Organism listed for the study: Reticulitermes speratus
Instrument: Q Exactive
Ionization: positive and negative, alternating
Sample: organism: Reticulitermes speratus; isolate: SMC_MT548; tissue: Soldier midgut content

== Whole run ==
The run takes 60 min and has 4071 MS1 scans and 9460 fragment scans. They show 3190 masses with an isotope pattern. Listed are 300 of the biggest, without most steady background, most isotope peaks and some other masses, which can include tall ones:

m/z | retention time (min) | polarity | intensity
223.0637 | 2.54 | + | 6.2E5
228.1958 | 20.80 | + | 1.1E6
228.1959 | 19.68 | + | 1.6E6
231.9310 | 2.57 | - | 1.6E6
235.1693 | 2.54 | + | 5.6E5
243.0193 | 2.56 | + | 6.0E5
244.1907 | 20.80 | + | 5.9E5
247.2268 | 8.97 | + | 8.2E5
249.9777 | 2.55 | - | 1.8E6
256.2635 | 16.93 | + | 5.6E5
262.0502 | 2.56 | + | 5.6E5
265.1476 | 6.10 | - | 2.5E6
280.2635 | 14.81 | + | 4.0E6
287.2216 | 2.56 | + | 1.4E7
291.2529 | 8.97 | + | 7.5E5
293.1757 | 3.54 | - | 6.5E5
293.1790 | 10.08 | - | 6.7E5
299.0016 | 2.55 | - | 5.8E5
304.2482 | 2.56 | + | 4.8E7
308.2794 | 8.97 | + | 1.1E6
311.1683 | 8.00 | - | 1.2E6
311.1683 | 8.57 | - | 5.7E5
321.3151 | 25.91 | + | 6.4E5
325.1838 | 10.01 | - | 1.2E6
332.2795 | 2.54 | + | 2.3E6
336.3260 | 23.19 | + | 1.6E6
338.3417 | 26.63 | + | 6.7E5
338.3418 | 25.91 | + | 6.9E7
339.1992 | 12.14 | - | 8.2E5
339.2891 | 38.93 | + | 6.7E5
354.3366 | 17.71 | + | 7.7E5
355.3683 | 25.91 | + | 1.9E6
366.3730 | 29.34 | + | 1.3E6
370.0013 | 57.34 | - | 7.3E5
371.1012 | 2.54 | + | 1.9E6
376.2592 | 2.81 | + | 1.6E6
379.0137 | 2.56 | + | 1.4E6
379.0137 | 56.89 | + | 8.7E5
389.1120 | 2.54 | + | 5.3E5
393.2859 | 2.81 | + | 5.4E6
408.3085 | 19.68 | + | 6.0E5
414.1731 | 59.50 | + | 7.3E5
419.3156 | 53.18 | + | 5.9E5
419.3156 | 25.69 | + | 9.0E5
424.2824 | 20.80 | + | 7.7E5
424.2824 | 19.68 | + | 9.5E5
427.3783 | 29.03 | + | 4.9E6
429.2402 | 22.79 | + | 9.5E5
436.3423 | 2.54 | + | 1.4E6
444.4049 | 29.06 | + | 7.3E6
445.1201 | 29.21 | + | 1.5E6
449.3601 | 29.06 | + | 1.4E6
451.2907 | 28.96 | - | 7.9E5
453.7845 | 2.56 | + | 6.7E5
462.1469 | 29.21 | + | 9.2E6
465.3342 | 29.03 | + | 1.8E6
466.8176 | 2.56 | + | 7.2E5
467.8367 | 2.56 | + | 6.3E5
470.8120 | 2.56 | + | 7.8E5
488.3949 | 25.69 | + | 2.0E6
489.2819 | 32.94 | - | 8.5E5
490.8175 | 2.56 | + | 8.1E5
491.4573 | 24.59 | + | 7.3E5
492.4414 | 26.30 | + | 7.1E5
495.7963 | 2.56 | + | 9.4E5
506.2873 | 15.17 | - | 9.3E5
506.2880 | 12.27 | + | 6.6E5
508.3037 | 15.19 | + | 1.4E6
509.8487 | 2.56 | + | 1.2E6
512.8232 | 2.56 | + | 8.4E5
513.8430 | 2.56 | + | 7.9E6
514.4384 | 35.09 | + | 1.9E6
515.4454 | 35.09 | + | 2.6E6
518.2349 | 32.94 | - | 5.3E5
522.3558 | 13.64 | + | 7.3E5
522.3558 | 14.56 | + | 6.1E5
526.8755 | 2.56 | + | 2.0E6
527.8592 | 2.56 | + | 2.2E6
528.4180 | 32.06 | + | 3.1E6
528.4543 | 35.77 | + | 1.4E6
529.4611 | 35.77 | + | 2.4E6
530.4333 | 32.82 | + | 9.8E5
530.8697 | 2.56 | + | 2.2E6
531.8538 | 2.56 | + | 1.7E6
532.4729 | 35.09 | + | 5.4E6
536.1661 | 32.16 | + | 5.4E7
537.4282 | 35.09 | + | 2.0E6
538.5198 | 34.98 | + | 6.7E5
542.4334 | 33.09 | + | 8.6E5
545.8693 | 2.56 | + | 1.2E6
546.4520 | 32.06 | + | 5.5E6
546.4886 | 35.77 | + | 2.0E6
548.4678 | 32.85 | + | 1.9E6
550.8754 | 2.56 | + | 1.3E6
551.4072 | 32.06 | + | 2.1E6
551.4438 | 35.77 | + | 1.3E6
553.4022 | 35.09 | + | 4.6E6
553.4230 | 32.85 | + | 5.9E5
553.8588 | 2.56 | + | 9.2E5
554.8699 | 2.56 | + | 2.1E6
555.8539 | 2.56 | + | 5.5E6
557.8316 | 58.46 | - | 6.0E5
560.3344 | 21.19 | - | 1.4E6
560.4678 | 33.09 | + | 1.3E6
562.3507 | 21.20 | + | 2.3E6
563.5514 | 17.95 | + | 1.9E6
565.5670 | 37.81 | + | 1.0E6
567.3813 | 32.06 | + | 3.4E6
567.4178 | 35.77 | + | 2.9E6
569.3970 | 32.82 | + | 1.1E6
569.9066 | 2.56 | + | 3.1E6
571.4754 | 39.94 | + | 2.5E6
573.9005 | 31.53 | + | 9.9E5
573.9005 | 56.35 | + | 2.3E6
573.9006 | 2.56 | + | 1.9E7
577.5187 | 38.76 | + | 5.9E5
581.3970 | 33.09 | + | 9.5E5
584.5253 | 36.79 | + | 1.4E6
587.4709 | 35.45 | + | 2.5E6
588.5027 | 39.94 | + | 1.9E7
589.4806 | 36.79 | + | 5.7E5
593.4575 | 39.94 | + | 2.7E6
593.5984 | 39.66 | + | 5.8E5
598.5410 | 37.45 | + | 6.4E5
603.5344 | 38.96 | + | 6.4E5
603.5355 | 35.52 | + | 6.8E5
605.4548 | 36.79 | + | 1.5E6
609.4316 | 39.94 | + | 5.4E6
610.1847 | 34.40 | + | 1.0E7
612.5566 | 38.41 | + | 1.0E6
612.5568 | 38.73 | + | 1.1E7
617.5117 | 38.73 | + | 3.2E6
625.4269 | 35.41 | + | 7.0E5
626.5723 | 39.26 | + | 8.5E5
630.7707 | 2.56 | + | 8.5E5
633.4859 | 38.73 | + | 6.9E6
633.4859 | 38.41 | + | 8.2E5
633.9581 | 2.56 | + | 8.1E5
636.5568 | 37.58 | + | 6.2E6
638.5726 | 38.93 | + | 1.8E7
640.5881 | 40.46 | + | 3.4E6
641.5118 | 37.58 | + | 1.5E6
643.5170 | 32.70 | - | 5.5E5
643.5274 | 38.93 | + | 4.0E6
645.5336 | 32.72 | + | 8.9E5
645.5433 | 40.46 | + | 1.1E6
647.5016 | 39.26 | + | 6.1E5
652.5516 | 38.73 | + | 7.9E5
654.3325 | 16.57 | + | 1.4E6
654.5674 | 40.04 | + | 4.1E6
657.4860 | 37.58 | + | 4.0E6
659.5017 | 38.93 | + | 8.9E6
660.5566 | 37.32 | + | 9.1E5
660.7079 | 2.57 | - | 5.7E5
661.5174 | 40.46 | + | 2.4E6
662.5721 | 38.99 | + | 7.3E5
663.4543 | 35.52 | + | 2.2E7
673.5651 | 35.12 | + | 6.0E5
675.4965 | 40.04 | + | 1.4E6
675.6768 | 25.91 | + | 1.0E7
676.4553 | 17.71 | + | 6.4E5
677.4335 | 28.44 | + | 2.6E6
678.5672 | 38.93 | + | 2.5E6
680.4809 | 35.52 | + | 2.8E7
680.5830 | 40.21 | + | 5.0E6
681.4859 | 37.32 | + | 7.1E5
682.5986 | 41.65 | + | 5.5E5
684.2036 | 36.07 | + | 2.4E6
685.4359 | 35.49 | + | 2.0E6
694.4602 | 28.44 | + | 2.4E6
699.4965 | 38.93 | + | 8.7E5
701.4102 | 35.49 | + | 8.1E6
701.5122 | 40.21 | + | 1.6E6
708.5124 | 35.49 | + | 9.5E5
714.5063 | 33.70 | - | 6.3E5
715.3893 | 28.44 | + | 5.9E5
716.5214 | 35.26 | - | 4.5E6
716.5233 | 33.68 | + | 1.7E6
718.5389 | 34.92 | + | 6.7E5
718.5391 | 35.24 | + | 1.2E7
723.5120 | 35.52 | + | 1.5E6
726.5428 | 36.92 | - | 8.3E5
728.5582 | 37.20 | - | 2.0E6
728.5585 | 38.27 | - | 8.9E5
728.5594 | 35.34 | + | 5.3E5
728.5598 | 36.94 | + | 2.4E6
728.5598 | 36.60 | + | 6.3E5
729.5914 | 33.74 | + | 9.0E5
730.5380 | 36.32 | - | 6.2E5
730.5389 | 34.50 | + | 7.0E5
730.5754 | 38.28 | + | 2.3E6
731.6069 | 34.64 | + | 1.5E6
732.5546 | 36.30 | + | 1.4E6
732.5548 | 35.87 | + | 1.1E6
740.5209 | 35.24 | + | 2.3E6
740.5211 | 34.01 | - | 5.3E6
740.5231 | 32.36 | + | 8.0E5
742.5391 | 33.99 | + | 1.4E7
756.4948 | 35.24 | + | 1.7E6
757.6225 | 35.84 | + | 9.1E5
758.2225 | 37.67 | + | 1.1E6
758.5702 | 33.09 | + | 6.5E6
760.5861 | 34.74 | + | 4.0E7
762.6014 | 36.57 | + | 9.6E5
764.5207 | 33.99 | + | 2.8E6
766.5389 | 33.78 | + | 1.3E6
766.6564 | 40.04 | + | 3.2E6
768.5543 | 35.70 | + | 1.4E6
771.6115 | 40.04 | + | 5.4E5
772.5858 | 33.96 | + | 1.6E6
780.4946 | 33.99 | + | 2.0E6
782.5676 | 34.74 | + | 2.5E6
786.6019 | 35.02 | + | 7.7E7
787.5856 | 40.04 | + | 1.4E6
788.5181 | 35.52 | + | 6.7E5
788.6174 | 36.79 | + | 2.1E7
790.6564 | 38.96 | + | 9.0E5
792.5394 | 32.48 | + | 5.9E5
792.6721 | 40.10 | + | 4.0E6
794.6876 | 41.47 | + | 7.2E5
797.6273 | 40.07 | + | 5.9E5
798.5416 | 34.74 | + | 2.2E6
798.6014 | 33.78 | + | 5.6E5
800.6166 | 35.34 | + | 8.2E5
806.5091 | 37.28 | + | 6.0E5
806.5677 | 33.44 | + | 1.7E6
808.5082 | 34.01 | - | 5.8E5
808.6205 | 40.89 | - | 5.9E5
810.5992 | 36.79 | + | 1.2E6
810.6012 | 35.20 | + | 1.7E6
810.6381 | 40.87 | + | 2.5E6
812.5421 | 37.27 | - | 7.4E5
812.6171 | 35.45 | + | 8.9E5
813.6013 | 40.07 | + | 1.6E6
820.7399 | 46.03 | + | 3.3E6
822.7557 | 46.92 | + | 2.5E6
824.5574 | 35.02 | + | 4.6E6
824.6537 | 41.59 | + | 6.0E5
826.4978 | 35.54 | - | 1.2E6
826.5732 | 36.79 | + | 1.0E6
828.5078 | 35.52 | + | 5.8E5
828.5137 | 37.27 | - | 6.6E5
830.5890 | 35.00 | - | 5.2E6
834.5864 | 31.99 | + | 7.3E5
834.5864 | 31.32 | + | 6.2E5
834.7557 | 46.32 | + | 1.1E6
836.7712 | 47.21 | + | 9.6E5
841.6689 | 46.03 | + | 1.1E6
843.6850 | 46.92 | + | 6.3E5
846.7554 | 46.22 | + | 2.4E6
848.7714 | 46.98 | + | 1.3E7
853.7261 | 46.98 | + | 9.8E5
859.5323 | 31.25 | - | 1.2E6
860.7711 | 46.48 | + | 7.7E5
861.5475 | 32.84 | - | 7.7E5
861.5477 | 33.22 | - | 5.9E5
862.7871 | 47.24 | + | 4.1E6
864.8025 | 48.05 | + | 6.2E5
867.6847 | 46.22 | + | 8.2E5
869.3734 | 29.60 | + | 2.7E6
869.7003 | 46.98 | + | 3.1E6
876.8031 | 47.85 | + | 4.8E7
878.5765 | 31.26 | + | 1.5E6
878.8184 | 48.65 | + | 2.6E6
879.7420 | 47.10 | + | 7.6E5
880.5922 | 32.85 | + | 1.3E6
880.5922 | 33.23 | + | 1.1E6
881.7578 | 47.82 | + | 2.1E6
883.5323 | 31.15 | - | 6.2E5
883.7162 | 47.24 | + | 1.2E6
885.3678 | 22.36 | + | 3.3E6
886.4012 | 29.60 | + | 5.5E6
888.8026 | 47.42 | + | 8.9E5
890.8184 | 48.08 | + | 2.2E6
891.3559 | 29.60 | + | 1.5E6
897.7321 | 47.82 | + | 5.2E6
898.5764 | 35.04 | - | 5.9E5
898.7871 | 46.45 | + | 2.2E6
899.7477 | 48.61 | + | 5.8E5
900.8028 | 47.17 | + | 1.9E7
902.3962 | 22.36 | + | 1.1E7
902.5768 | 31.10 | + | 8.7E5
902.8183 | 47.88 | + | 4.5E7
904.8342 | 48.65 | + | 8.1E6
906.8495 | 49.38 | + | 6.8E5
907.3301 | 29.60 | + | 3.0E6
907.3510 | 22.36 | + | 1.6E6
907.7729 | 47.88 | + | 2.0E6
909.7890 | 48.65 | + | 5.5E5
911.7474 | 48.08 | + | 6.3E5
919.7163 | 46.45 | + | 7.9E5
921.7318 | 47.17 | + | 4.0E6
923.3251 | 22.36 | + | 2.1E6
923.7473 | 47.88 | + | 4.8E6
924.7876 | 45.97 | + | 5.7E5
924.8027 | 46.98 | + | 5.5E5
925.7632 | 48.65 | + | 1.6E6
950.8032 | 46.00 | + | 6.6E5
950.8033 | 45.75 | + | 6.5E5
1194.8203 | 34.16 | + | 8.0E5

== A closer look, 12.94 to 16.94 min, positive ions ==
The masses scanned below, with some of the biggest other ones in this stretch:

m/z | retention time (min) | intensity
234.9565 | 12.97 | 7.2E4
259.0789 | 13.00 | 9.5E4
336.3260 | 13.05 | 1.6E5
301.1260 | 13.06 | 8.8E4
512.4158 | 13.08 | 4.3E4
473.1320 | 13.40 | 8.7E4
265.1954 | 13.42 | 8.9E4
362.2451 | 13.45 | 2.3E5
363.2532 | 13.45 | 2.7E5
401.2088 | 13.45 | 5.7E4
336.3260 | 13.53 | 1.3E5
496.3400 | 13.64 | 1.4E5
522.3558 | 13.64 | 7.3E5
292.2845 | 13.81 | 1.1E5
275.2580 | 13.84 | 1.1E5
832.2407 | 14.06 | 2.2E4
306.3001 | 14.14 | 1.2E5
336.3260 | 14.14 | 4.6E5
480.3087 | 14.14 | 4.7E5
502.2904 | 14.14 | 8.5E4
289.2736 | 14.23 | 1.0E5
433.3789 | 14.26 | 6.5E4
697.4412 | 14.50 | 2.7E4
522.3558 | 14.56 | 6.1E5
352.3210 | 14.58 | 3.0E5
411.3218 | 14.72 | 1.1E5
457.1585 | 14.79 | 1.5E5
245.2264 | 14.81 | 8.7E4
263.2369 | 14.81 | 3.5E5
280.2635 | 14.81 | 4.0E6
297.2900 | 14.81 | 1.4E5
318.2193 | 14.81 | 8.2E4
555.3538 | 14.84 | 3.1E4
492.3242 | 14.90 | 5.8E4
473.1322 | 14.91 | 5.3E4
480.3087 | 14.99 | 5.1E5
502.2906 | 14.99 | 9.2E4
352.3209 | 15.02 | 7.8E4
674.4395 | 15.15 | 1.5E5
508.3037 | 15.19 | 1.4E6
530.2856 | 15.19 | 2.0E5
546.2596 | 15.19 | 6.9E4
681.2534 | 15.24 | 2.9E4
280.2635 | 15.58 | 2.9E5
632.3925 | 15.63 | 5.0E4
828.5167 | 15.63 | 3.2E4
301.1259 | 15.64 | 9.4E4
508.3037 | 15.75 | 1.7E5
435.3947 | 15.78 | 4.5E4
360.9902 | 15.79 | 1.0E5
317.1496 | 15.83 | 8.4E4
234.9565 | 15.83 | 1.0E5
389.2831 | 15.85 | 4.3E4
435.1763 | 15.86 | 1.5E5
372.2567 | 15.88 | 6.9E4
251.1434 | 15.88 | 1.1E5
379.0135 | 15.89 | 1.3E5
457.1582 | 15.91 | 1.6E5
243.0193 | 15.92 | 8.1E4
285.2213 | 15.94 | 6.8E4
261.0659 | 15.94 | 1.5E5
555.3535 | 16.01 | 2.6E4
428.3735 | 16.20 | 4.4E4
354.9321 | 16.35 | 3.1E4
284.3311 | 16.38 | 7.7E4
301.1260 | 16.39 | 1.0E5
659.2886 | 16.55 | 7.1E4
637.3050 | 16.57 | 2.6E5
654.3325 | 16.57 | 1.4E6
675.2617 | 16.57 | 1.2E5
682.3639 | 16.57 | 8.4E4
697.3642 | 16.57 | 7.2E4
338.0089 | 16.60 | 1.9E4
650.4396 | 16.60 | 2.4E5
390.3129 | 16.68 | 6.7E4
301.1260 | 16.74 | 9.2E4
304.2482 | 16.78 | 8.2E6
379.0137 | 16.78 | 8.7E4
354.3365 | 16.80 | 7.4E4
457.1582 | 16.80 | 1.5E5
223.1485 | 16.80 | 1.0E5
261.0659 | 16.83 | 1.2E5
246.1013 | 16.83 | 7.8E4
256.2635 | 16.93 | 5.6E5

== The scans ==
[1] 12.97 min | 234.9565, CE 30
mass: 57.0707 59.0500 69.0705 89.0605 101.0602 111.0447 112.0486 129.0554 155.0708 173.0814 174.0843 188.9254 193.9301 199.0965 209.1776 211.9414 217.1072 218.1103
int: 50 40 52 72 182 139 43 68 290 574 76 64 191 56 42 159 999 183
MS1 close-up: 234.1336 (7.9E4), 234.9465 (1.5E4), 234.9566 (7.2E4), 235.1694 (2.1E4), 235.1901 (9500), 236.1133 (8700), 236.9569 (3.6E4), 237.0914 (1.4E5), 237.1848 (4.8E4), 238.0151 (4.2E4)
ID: Unknown.

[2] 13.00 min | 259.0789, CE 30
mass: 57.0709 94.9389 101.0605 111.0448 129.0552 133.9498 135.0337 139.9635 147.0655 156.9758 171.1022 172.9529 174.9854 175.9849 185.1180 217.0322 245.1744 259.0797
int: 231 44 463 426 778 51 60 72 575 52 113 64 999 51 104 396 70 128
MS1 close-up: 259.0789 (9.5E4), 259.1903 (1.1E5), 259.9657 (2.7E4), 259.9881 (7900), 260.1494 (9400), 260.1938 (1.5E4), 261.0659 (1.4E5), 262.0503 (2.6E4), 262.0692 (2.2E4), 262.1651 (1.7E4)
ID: Ranked ion formulas (unconfirmed): C9H16NaO7+ 0.59. If right, neutral C9H16O7, [M+Na]+. Under C9H16NaO7+: fragment formulas: 217.0322 C6H10NaO7+, 156.9758 C3H2NaO6+, 147.0655 C6H11O4+, 129.0552 C6H9O3+, 111.0448 C6H7O2+, 101.0605 C5H9O2+, 57.0709 C4H9+. Neutral losses: C3H6 to 217.0322. The spectrum may be mixed.

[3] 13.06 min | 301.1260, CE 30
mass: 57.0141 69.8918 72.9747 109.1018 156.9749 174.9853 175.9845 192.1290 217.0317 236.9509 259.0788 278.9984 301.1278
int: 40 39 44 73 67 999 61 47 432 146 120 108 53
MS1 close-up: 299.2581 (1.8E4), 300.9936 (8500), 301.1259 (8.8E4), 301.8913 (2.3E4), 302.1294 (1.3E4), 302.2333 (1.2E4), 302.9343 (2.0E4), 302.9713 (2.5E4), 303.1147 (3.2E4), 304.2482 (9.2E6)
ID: Neutral losses: C3H6 to 259.0788.

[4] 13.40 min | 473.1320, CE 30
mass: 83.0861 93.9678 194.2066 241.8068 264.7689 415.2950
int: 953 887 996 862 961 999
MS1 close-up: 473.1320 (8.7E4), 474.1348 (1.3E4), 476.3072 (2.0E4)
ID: The ion is C21H26KN2O8+. Another ion of the same compound would help confirm this. Some main peaks are unassigned, so the spectrum may be mixed.

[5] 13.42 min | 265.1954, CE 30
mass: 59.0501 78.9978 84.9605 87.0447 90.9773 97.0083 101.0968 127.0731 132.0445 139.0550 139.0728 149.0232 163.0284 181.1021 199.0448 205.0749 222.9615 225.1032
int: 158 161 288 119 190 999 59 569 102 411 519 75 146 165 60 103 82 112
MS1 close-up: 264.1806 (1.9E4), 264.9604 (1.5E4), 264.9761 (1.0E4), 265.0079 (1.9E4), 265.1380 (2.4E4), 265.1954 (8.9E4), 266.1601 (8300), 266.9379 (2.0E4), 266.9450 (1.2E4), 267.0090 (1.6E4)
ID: No confident match or formula.

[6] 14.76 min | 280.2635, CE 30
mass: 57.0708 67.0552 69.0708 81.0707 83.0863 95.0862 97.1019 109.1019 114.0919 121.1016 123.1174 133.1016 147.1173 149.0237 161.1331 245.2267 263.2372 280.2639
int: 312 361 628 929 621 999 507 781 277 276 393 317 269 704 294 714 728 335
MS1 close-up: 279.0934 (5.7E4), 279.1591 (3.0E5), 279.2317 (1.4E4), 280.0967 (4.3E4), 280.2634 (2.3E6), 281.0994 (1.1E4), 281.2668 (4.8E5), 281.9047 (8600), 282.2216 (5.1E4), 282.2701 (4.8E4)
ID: A weak lead: FA 18:2 amide, C18H33NO, [M+H]+. Confidence 0.66.
Peak assignments:
- 57.0708: C4H9+
- 67.0552: C5H7+
- 69.0708: C5H9+
- 81.0707: C6H9+
- 83.0863: C6H11+
- 95.0862: C7H11+
- 97.1019: C7H13+
- 109.1019: C8H13+
- 114.0919: C6H12NO+
- 121.1016: C9H13+
- 123.1174: C9H15+
- 133.1016: C10H13+
- 147.1173: C11H15+
- 245.2267: C18H29+ (loss of H2O + NH3)
- 263.2372: C18H31O+ (loss of NH3)
- 280.2639: C18H34NO+ (precursor)

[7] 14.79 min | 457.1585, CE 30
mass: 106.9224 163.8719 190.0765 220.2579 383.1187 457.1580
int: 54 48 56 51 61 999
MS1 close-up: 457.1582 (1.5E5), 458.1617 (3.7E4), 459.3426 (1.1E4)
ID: The ion is C21H26N2NaO8+. Another ion of the same compound would help confirm this.

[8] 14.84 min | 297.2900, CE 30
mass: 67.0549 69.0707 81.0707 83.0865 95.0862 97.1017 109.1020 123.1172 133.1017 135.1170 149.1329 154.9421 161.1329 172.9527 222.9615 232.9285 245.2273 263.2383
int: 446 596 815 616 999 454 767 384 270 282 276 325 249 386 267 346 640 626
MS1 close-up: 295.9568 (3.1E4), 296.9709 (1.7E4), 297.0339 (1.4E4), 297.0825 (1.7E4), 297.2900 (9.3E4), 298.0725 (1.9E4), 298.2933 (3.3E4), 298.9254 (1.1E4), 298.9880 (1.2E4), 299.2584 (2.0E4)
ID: Comes out with scan 6, and the two masses fit one molecule, C18H33NO, as [M+H]+ there and [M+NH4]+ here. A weak lead: FA 18:2 amide, C18H33NO, [M+NH4]+. Another ion of the same compound would help confirm this. Confidence 0.59.
Peak assignments:
- 67.0549: C5H7+
- 69.0707: C5H9+
- 81.0707: C6H9+
- 83.0865: C6H11+
- 95.0862: C7H11+
- 97.1017: C7H13+
- 109.1020: C8H13+
- 123.1172: C9H15+
- 133.1017: C10H13+
- 135.1170: C10H15+
- 149.1329: C11H17+
- 161.1329: C12H17+

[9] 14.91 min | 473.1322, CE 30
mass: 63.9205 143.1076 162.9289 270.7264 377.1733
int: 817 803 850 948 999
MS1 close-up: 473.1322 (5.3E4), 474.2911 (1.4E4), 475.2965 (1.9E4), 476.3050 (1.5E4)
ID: Ion formula probably C21H26KN2O8+. Another ion of the same compound would help confirm this.

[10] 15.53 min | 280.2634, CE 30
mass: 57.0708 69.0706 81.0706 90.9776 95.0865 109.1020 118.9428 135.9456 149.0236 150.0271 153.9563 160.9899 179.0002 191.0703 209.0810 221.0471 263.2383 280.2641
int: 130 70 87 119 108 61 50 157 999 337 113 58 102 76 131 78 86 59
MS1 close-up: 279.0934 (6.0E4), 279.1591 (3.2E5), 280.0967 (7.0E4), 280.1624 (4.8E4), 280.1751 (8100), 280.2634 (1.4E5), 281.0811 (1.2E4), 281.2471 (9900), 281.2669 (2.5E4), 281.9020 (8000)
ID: Ion formula probably C18H34NO+. The call may need more than this one scan. Some main peaks are unassigned, so the spectrum may be mixed.

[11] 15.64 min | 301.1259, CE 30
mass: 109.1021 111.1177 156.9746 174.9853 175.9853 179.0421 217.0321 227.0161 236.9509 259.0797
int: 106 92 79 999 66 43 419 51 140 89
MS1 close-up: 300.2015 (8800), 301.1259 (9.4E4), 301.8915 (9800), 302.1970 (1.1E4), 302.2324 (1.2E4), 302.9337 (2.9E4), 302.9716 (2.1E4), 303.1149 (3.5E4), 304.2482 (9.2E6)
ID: Ranked ion formulas (unconfirmed): C12H22NaO7+ 0.39; C18H21O2S+ 0.35.

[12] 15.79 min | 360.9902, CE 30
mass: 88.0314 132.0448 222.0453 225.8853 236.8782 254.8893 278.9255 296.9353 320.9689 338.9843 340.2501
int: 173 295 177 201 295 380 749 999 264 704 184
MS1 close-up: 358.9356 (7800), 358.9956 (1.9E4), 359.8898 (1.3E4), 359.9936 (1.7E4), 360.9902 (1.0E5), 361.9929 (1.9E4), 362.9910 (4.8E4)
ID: Reads as inorganic or metal-containing ion. Confidence 0.80.

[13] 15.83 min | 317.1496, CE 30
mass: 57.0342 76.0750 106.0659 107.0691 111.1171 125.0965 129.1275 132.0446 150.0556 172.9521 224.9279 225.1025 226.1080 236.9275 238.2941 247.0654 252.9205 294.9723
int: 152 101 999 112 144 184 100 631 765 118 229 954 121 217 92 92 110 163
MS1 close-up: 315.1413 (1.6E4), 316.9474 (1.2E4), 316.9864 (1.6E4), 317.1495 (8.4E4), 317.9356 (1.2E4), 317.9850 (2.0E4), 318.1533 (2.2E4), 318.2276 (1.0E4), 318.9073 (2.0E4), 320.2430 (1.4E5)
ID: Ion formula probably C17H21N2O4+. This scan alone may not settle the call. Confidence 0.79.
Peak assignments:
- 57.0342: C3H5O+
- 76.0750: C3H10NO+
- 106.0659: C7H8N+
- 111.1171: C8H15+
- 125.0965: C8H13O+
- 132.0446: C8H6NO+
- 150.0556: C8H8NO2+
- 225.1025: C14H13N2O+ (loss of C3H8O3)
Candidates for C17H20N2O4 [M+H]+, with the chance of each:
- Nc1ccc(Cc2ccc(NC(=O)OCC(O)CO)cc2)cc1 (in silico) 13%
- something else 87%

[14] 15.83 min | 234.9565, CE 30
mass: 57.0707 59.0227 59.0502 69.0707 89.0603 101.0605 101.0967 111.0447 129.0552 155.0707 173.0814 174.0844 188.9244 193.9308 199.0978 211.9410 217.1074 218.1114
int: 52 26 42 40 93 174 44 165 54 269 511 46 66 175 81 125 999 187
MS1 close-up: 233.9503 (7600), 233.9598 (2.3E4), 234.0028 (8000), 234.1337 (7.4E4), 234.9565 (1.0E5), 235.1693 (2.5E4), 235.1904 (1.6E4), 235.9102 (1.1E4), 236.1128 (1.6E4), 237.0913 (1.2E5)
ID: No annotation.

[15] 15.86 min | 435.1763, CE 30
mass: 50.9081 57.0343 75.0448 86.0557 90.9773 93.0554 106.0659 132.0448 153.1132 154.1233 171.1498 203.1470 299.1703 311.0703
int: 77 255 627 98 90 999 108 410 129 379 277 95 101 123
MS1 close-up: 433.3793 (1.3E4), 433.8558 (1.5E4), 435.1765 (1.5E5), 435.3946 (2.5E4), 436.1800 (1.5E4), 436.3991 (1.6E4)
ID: Ion formula probably C21H27N2O8+. Another ion of the same compound would help confirm this. Confidence 0.88.
Peak assignments:
- 57.0343: C3H5O+
- 75.0448: C3H7O2+
- 93.0554: C3H9O3+
- 106.0659: C7H8N+
- 132.0448: C8H6NO+
- 154.1233: C9H16NO+
- 171.1498: C9H19N2O+

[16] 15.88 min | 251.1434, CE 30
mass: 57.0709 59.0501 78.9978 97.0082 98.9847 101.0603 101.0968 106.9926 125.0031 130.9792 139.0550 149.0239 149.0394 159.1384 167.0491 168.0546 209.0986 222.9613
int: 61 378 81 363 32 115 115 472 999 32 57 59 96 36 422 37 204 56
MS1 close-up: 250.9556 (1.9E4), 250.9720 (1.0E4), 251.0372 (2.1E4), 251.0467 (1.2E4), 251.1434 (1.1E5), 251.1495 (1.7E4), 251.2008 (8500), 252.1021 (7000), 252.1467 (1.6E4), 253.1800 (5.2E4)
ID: Unassigned.

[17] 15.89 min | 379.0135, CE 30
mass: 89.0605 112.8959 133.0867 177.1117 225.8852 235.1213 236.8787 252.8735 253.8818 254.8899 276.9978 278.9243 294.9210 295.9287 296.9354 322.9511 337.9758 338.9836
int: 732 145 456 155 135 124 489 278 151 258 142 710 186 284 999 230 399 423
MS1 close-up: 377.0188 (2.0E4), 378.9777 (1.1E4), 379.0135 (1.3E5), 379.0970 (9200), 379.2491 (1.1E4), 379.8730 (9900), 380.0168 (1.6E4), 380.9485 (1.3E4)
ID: Reads as inorganic or metal-containing ion. Confidence 0.80.

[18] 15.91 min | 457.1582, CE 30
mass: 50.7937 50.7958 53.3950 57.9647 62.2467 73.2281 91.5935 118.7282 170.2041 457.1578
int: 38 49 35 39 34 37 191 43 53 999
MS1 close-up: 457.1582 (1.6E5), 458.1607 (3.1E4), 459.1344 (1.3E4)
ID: The ion is C21H26N2NaO8+. Another ion of the same compound would help confirm this.

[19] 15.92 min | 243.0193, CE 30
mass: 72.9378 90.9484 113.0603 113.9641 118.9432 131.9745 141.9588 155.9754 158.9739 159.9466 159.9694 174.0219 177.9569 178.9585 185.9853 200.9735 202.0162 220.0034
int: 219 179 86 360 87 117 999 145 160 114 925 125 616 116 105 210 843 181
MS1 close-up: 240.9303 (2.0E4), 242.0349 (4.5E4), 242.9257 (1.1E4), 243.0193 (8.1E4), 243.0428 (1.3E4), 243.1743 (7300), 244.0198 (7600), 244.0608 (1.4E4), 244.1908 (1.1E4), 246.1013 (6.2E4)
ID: Reads as inorganic or metal-containing ion. Confidence 0.80.

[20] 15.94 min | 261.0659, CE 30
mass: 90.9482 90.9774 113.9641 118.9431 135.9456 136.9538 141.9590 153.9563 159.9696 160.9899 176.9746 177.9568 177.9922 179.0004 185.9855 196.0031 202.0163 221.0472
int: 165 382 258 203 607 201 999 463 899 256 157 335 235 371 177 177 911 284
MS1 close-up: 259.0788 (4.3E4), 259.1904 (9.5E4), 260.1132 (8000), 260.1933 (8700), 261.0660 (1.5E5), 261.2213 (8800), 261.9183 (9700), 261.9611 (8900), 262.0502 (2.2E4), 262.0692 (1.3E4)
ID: Probably not a sample metabolite as such: iron adduct ion, FeC9H19NO4+. Confidence 0.83.

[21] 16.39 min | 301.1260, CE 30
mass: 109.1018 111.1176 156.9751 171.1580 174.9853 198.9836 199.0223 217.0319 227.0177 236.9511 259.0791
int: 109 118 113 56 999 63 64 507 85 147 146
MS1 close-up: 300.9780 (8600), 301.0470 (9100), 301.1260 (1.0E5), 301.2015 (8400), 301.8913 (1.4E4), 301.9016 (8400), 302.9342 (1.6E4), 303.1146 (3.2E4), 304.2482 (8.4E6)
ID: Ranked ion formulas (unconfirmed): C12H22NaO7+ 0.52; C18H21O2S+ 0.21. If right, neutral C12H22O7, [M+Na]+. Under C12H22NaO7+: assigned product ions: 259.0791 C9H16NaO7+, 217.0319 C6H10NaO7+, 199.0223 C6H8NaO6+, 156.9751 C3H2NaO6+, 111.1176 C8H15+, 109.1018 C8H13+. Neutral losses: C3H6 to 259.0791.

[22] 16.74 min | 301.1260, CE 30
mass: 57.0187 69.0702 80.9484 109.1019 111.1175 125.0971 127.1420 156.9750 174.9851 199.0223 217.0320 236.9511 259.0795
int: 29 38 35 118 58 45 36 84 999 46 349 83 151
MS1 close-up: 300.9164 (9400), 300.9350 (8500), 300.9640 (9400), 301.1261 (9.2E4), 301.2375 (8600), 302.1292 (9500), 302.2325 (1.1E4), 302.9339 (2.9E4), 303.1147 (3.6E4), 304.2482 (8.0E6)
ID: Ranked ion formulas (unconfirmed): C12H22NaO7+ 0.42; C18H21O2S+ 0.18. Neutral losses: C3H6 to 259.0795.

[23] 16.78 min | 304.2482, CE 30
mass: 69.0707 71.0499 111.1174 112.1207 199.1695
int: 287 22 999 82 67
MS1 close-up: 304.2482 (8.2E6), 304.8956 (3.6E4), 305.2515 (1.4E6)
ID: [M+NH4]+ of C16H30O4, probably 2,2,4-Trimethyl-1,3-pentadienol diisobutyrate, CC(C)C(=O)OCC(C)(C)C(OC(=O)C(C)C)C(C)C. Confidence 0.87. Likely class: Carboxylic acids and derivatives.
Peak assignments:
- 69.0707: C5H9+
- 111.1174: C8H15+
- 199.1695: C12H23O2+
Candidates for C16H30O4 [M+NH4]+, with the chance of each:
- 2,2,4-Trimethyl-1,3-pentadienol diisobutyrate, CC(C)C(=O)OCC(C)(C)C(OC(=O)C(C)C)C(C)C 87%
- (3-butanoyloxy-2,2,4-trimethylpentyl) butanoate, CCCC(=O)OCC(C)(C)C(OC(=O)CCC)C(C)C 4%
- something else 9%

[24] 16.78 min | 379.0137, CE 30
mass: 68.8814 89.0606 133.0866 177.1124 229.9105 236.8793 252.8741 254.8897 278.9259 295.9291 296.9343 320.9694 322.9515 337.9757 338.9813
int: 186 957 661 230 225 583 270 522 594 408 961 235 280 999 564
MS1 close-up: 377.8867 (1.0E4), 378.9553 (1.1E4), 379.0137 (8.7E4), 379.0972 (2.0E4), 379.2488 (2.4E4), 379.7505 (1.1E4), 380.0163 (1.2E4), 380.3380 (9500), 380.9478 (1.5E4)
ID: Reads as inorganic or metal-containing ion. Confidence 0.80.

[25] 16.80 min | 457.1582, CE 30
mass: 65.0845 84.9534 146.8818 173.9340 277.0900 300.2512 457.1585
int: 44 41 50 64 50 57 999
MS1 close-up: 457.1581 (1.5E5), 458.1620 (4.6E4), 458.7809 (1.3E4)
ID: The ion is C21H26N2NaO8+. Another ion of the same compound would help confirm this.

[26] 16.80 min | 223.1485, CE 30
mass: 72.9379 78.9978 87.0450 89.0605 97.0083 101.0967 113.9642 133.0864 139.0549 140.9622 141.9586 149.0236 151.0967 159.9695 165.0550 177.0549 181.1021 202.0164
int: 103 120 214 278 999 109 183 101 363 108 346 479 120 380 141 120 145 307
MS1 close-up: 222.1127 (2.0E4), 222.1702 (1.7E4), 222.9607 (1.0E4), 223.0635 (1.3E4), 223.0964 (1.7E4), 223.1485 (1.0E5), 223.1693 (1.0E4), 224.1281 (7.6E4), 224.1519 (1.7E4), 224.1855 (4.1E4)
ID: Neutral losses: C3H6 to 181.1021.

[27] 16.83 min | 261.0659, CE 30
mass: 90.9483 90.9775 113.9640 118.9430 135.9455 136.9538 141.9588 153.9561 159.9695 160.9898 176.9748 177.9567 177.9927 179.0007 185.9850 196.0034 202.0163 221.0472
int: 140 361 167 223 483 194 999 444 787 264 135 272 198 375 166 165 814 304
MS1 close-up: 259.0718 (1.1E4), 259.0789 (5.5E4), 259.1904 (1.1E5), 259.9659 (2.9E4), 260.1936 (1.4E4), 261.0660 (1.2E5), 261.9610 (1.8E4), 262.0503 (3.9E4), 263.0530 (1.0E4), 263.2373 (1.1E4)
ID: Probably not a sample metabolite as such: iron adduct ion, FeC9H19NO4+. Confidence 0.83.

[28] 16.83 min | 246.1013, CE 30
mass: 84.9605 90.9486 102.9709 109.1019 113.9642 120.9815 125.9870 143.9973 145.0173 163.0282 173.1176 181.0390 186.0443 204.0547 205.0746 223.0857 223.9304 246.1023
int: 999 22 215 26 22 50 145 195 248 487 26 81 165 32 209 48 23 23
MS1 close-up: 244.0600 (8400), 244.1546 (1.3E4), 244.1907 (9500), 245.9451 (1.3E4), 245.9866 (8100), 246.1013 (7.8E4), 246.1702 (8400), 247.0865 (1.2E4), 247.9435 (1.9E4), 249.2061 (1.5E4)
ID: Probably not a sample metabolite as such: calcium adduct ion, CaC9H20NO4+. Confidence 0.85.

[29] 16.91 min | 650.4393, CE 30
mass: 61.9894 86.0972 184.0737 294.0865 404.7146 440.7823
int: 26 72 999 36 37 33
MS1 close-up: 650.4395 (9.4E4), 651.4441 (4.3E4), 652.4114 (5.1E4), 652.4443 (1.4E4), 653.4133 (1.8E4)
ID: Likely the lipid PC 25:1;O (C33H64NO9P, [M+H]+). Confidence 0.84.
Peak assignments:
- 86.0972: C5H12N+
- 184.0737: C5H15NO4P+

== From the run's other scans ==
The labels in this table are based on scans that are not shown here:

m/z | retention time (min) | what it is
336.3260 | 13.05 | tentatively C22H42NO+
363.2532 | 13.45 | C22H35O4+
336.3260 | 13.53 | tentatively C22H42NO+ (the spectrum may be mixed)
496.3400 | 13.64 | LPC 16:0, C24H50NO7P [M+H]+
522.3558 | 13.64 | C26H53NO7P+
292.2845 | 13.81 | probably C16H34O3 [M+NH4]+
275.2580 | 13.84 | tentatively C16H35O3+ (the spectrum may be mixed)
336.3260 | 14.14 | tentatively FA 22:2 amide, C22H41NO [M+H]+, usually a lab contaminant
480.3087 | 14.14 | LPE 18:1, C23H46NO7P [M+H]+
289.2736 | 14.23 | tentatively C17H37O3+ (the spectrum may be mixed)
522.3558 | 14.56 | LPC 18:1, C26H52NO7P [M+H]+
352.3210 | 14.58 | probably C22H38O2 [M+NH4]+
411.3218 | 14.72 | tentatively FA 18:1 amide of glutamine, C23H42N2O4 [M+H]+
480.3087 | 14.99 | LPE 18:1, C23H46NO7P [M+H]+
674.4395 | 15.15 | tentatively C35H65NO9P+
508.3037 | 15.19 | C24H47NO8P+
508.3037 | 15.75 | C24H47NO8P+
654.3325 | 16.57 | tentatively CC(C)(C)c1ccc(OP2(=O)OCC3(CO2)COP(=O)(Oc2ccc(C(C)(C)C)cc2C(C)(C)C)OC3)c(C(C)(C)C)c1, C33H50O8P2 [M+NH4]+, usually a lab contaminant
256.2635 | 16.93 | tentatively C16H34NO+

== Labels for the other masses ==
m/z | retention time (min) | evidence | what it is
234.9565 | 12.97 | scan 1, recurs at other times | not assigned (perhaps background, or a peak's tail)
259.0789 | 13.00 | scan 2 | not assigned
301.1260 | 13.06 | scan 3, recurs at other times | not assigned (perhaps background, or a peak's tail)
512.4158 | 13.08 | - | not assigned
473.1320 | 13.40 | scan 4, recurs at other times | probably C21H26KN2O8+ (the spectrum may be mixed) (perhaps background, or a peak's tail)
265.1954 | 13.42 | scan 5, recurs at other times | not assigned (perhaps background, or a peak's tail)
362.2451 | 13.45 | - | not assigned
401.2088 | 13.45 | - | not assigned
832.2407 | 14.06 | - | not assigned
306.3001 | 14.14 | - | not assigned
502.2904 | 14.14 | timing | probably [M+Na]+ of the molecule that gives 480.3087 (LPE 18:1)
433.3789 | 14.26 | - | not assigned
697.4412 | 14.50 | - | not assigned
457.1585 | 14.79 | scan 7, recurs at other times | probably C21H26N2NaO8+ (perhaps background, or a peak's tail)
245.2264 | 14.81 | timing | probably an in-source fragment of the molecule that gives 280.2635 (tentatively FA 18:2 amide)
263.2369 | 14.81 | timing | probably [M+H-NH3]+ of the molecule that gives 280.2635 (tentatively FA 18:2 amide)
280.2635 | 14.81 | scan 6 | tentatively FA 18:2 amide, C18H33NO [M+H]+
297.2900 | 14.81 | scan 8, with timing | probably [M+NH4]+ of the molecule that gives 280.2635 (tentatively FA 18:2 amide)
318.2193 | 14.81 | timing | probably [M+K]+ of the molecule that gives 280.2635 (tentatively FA 18:2 amide)
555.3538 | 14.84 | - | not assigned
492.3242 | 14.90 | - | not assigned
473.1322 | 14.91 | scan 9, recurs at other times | tentatively C21H26KN2O8+ (perhaps background, or a peak's tail)
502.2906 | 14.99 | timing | probably [M+Na]+ of the molecule that gives 480.3087 (LPE 18:1)
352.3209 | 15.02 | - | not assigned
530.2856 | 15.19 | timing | probably [M+Na]+ of the molecule that gives 508.3037 (C24H46NO8P)
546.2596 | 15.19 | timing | probably [M+K]+ of the molecule that gives 508.3037 (C24H46NO8P)
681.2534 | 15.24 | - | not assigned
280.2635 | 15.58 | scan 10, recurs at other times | tentatively C18H34NO+ (the spectrum may be mixed) (perhaps background, or a peak's tail)
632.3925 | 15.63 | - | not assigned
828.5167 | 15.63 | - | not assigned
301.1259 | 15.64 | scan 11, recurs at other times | not assigned (perhaps background, or a peak's tail)
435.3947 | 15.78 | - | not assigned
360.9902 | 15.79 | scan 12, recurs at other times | probably an inorganic or metal-containing ion (perhaps background, or a peak's tail)
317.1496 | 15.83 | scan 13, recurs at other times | tentatively C17H21N2O4+ (perhaps background, or a peak's tail)
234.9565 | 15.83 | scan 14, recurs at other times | not assigned (perhaps background, or a peak's tail)
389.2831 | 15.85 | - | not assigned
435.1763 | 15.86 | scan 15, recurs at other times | tentatively C21H27N2O8+ (perhaps background, or a peak's tail)
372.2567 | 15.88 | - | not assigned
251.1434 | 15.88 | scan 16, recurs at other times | not assigned (perhaps background, or a peak's tail)
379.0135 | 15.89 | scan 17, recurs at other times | probably an inorganic or metal-containing ion (perhaps background, or a peak's tail)
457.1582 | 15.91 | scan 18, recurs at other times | probably C21H26N2NaO8+ (perhaps background, or a peak's tail)
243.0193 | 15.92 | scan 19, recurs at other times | probably an inorganic or metal-containing ion (perhaps background, or a peak's tail)
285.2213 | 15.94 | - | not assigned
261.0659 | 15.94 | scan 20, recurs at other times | probably an iron adduct ion (perhaps background, or a peak's tail)
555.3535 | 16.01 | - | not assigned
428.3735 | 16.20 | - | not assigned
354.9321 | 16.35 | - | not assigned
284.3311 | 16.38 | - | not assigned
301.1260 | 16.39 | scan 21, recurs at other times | not assigned (perhaps background, or a peak's tail)
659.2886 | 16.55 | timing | probably [M+Na]+ of the molecule that gives 654.3325 (C33H50O8P2), usually a lab contaminant
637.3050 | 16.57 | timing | probably [M+H]+ of the molecule that gives 654.3325 (C33H50O8P2), usually a lab contaminant
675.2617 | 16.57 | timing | probably [M+K]+ of the molecule that gives 654.3325 (C33H50O8P2), usually a lab contaminant
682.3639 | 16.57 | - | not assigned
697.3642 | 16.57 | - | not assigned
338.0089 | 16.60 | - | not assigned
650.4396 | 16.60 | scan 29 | likely PC 25:1;O, C33H64NO9P [M+H]+
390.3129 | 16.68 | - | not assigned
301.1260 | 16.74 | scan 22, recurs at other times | not assigned (perhaps background, or a peak's tail)
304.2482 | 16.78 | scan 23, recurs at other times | likely 2,2,4-Trimethyl-1,3-pentadienol diisobutyrate, C16H30O4 [M+NH4]+, usually a lab contaminant (perhaps background, or a peak's tail)
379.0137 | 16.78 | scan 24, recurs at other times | probably an inorganic or metal-containing ion (perhaps background, or a peak's tail)
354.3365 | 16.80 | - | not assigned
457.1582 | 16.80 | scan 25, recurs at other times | probably C21H26N2NaO8+ (perhaps background, or a peak's tail)
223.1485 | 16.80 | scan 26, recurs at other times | not assigned (perhaps background, or a peak's tail)
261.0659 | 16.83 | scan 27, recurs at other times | probably an iron adduct ion (perhaps background, or a peak's tail)
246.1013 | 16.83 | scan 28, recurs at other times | probably a calcium adduct ion (perhaps background, or a peak's tail)

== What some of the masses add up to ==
- At 14.14 min, 2 masses probably come from one molecule, LPE 18:1 (C23H46NO7P): 480.3087 [M+H]+ and 502.2904 [M+Na]+.
- At 14.81 min, 5 masses probably come from one molecule, tentatively FA 18:2 amide (C18H33NO): 280.2635 [M+H]+, 297.2900 [M+NH4]+, 318.2193 [M+K]+, 263.2369 [M+H-NH3]+ and 245.2264 fragment.
- At 14.99 min, 2 masses probably come from one molecule, LPE 18:1 (C23H46NO7P): 480.3087 [M+H]+ and 502.2906 [M+Na]+.
- At 15.19 min, 3 masses probably come from one molecule, C24H46NO8P: 508.3037 [M+H]+, 530.2856 [M+Na]+ and 546.2596 [M+K]+.
- At 16.57 min, 4 masses probably come from one molecule, tentatively CC(C)(C)c1ccc(OP2(=O)OCC3(CO2)COP(=O)(Oc2ccc(C(C)(C)C)cc2C(C)(C)C)OC3)c(C(C)(C)C)c1 (C33H50O8P2), usually a lab contaminant: 654.3325 [M+NH4]+, 637.3050 [M+H]+, 659.2886 [M+Na]+ and 675.2617 [M+K]+.